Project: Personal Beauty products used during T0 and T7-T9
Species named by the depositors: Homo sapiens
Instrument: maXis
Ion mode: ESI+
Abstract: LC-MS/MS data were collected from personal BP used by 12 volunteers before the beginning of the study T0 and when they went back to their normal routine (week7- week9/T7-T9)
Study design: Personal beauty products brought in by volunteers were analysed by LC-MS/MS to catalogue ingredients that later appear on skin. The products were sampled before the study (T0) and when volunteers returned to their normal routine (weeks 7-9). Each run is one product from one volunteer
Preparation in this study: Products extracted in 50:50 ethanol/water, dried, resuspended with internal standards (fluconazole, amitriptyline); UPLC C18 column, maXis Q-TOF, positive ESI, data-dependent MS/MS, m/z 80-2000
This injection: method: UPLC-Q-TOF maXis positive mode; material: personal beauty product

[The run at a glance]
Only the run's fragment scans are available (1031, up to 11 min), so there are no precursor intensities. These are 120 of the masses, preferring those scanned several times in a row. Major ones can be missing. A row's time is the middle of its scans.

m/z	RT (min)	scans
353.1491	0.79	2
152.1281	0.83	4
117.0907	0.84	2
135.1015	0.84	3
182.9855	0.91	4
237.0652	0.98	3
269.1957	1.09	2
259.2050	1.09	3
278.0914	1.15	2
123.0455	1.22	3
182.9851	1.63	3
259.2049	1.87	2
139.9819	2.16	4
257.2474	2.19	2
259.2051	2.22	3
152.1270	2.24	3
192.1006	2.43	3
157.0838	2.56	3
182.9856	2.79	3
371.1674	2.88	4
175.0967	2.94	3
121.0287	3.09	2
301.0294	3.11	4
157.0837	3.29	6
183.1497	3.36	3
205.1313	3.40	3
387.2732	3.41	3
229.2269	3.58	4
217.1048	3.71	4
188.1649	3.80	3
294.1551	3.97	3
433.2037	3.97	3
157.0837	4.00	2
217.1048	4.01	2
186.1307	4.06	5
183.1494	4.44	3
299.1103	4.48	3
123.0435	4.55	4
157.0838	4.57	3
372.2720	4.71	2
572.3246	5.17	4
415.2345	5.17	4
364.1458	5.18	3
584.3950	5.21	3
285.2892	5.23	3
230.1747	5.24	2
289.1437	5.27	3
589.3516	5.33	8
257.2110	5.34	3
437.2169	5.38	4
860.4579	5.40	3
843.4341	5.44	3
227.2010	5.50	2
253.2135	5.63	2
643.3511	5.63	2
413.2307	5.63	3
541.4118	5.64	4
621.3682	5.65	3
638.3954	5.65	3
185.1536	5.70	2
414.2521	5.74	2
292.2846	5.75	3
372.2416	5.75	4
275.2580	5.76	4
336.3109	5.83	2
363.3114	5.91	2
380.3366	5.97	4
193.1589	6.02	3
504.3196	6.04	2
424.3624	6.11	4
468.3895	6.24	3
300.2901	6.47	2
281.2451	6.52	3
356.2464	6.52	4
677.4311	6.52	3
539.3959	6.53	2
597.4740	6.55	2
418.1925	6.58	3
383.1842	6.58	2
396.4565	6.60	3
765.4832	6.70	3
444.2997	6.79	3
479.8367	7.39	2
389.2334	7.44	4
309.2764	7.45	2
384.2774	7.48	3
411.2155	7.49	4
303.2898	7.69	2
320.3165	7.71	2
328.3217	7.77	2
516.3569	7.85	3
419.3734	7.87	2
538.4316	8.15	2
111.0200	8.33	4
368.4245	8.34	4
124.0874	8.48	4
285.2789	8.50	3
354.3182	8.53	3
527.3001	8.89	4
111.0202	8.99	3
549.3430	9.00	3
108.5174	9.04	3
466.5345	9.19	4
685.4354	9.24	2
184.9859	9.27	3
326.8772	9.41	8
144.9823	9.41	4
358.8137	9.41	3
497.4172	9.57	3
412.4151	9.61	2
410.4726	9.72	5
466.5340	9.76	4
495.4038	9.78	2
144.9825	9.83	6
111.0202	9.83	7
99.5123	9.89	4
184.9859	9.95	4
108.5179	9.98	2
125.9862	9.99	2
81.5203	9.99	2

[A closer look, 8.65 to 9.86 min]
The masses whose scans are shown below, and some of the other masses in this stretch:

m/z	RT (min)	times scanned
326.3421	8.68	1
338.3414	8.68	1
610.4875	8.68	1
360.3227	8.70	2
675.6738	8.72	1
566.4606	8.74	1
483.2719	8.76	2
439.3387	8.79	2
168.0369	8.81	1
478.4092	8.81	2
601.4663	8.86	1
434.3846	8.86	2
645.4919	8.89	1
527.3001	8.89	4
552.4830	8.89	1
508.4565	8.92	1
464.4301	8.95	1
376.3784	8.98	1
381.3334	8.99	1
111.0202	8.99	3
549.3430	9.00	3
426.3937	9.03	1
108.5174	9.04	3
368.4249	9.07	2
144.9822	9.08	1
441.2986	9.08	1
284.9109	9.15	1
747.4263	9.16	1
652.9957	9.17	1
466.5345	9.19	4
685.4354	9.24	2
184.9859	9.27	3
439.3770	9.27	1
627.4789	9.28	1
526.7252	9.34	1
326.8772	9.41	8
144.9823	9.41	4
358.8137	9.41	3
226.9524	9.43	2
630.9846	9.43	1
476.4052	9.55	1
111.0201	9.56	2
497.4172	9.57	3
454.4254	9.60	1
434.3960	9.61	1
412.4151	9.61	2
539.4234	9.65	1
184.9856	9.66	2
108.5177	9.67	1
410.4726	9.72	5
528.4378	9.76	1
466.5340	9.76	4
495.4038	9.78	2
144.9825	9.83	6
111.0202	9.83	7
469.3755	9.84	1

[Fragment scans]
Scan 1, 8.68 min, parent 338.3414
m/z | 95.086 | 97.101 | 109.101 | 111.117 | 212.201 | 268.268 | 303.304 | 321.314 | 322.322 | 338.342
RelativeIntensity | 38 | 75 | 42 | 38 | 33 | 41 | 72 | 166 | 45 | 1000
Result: Precursor loses NH3 to 321.314, H2O + NH3 to 303.304. A weak lead: FA 22:1 amide, C22H43NO, [M+H]+.

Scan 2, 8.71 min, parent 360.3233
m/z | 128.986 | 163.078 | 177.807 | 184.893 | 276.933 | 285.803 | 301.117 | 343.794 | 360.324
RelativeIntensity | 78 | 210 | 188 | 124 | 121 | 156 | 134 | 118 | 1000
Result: Appears at about the same time as scan 1, and together they fit one molecule, C22H43NO, as [M+H]+ there and [M+Na]+ here. So this ion is probably C22H43NNaO+.

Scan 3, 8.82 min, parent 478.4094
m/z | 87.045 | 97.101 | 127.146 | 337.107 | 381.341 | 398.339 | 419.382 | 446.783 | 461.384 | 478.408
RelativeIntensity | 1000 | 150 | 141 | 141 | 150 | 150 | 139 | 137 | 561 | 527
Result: Precursor loses NH3 to 461.384. By mass alone: 97.101 C7H13+, 87.045 C4H7O2+. Candidate ion formulas, none certain: C26H56NO6+, score 0.38.

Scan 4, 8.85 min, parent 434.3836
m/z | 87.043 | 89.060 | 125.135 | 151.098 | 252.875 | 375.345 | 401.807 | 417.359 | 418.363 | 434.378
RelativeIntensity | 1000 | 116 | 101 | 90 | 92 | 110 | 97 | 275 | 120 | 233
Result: Precursor loses NH3 to 417.359. Best ion formula, uncertain: C24H52NO5+.

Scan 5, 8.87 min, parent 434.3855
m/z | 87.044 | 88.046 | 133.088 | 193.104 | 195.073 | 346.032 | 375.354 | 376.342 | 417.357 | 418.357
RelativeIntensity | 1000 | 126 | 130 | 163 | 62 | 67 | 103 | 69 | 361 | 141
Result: Precursor loses NH3 to 417.357. By mass alone: 87.044 C4H7O2+. Candidate ion formulas, none certain: C24H52NO5+, score 0.34.

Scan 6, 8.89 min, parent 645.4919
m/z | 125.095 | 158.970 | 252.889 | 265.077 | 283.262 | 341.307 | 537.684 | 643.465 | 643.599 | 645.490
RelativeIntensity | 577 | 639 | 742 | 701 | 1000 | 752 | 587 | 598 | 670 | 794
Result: Best ion formula, uncertain: C34H70NaO9+. This ion alone may not settle the call. Some main peaks are unassigned, so the spectrum may be mixed.

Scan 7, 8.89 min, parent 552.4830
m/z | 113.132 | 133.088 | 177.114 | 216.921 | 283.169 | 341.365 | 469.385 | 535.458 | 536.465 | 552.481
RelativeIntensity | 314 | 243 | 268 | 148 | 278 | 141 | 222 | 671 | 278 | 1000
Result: Precursor loses NH3 to 535.458. By mass alone: 113.132 C8H17+.

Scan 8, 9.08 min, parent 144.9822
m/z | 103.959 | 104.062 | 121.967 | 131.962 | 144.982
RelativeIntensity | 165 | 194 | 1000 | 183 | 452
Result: Probably not a sample metabolite as such: iron adduct ion, FeC3H7NO2+.

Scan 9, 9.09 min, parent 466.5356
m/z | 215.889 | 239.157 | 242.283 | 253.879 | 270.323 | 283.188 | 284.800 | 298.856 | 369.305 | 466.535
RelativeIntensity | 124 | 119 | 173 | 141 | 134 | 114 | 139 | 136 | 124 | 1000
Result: Best ion formula, uncertain: C32H68N+.

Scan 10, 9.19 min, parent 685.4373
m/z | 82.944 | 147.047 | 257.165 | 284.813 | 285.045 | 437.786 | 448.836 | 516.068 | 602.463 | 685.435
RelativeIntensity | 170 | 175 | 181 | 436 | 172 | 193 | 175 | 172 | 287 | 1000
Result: Ion formula C42H63NaO4P+; adduct and structure open. This ion alone may not settle the call. Some main peaks are unassigned, so the spectrum may be mixed.

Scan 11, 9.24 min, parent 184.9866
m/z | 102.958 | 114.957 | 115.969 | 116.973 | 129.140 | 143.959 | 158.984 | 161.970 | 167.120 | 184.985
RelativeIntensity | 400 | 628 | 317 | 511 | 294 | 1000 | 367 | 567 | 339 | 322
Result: Likely inorganic or metal-containing ion. A better scan would help confirm this.

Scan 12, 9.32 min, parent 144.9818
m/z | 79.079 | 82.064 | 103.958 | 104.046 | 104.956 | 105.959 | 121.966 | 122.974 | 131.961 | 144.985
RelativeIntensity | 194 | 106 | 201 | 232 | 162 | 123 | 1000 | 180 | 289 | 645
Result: Likely inorganic or metal-containing ion.

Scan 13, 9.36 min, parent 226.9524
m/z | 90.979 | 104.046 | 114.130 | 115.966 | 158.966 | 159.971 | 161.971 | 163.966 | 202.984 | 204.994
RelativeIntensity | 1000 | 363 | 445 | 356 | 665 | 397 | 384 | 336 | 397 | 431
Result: Likely salt cluster ion. A better scan would help confirm this.

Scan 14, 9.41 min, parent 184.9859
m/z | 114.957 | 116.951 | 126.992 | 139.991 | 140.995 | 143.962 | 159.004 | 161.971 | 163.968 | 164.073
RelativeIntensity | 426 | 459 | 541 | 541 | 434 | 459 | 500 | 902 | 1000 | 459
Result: Likely inorganic or metal-containing ion. A better scan would help confirm this.

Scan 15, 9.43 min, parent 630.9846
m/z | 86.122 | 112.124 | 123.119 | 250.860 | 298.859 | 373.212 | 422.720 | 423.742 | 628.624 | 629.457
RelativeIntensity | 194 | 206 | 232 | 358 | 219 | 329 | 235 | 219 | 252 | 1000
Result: No confident match or formula.

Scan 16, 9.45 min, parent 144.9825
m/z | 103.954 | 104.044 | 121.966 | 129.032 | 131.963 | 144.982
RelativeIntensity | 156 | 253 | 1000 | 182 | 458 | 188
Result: Likely inorganic or metal-containing ion.

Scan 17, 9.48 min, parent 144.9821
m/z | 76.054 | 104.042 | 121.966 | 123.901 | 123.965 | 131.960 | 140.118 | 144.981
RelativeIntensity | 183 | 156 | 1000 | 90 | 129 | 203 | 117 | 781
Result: Likely inorganic or metal-containing ion. A better scan would help confirm this.

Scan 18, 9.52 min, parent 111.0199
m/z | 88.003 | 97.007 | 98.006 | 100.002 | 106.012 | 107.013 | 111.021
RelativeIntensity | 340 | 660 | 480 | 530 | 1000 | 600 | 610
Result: Best ion formula, uncertain: C2H8O3P+. A better scan would help confirm this. Some main peaks are unassigned, so the spectrum may be mixed.

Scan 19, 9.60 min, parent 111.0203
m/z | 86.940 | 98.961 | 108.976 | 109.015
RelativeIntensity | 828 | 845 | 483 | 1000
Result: Best ion formula, uncertain: C2H8O3P+. A better scan would help confirm this. Some main peaks are unassigned, so the spectrum may be mixed.

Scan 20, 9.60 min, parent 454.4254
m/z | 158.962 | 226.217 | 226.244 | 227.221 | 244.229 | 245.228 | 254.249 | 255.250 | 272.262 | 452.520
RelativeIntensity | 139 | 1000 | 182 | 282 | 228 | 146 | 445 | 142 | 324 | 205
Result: Best ion formula, uncertain: C28H56NO3+.

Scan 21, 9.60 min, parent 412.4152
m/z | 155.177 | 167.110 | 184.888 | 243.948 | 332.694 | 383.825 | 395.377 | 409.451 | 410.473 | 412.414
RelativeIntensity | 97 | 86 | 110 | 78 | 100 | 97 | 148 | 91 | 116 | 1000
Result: Best ion formula, uncertain: C26H54NO2+.

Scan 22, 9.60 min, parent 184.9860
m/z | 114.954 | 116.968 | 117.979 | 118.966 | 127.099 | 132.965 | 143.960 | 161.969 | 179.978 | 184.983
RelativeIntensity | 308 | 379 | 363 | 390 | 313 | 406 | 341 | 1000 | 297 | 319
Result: Likely inorganic or metal-containing ion. A better scan would help confirm this.

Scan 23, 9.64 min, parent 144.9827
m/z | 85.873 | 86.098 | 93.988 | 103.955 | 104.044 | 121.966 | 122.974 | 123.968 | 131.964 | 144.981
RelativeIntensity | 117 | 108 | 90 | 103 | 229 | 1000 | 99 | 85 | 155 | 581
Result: Likely inorganic or metal-containing ion.

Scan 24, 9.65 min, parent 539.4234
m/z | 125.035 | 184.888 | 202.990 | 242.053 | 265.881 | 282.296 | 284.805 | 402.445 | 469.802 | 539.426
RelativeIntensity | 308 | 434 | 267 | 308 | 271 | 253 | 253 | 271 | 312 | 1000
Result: Best ion formula, uncertain: C30H60NaO6+. This ion alone may not settle the call. Some main peaks are unassigned, so the spectrum may be mixed.

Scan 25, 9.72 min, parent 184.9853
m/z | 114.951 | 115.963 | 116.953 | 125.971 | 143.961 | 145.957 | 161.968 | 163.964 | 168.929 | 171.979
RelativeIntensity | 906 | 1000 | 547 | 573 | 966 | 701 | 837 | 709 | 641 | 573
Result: Likely inorganic or metal-containing ion. A better scan would help confirm this.

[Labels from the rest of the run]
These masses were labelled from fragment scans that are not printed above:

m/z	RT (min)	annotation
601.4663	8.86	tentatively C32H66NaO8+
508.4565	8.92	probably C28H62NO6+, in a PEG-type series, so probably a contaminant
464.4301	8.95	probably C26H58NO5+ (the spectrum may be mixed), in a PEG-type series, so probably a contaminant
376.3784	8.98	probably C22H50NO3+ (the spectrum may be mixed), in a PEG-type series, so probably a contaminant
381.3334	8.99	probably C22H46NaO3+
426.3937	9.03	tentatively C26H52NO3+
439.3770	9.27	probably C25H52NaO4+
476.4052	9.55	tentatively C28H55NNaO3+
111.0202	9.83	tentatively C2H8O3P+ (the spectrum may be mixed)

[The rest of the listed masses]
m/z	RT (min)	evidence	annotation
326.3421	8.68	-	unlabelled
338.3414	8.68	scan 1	tentatively FA 22:1 amide, C22H43NO [M+H]+, usually a lab contaminant
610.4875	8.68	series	probably a PEG-type polymer or detergent, one of a series 44.026 Da apart in neutral mass
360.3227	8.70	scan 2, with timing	probably [M+Na]+ of the molecule that gives 338.3414 (tentatively FA 22:1 amide), usually a lab contaminant
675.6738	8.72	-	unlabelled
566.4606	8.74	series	probably a PEG-type polymer or detergent, one of a series 44.026 Da apart in neutral mass
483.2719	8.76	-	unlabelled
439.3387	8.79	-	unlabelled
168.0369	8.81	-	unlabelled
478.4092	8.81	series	probably a PEG-type polymer or detergent, one of a series 44.026 Da apart in neutral mass
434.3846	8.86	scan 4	tentatively C24H52NO5+, in a PEG-type series, so probably a contaminant
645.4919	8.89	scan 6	tentatively C34H70NaO9+ (the spectrum may be mixed)
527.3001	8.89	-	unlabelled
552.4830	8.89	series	probably a PEG-type polymer or detergent, one of a series 44.026 Da apart in neutral mass
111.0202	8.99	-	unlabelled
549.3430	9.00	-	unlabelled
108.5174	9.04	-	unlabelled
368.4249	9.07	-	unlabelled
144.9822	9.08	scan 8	probably an iron adduct ion
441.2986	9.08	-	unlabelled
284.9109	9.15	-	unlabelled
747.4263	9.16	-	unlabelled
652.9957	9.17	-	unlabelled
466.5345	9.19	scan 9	tentatively C32H68N+
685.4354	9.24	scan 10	probably C42H63NaO4P+ (the spectrum may be mixed)
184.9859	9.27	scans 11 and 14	probably an inorganic or metal-containing ion
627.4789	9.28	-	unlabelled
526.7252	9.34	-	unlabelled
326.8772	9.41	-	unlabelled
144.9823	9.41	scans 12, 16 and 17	probably an inorganic or metal-containing ion
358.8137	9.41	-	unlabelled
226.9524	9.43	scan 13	probably a salt cluster ion
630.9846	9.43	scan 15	unlabelled
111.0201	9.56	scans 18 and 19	tentatively C2H8O3P+ (the spectrum may be mixed)
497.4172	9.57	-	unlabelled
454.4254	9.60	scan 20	tentatively C28H56NO3+
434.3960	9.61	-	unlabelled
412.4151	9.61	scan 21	tentatively C26H54NO2+
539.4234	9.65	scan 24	tentatively C30H60NaO6+ (the spectrum may be mixed)
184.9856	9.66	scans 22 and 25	probably an inorganic or metal-containing ion
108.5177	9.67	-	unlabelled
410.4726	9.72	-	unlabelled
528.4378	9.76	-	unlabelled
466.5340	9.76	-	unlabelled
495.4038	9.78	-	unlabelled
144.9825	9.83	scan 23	probably an inorganic or metal-containing ion
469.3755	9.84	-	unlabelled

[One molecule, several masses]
- At 8.68 min, 2 masses probably come from one molecule, tentatively FA 22:1 amide (C22H43NO), usually a lab contaminant: 338.3414 [M+H]+ and 360.3227 [M+Na]+.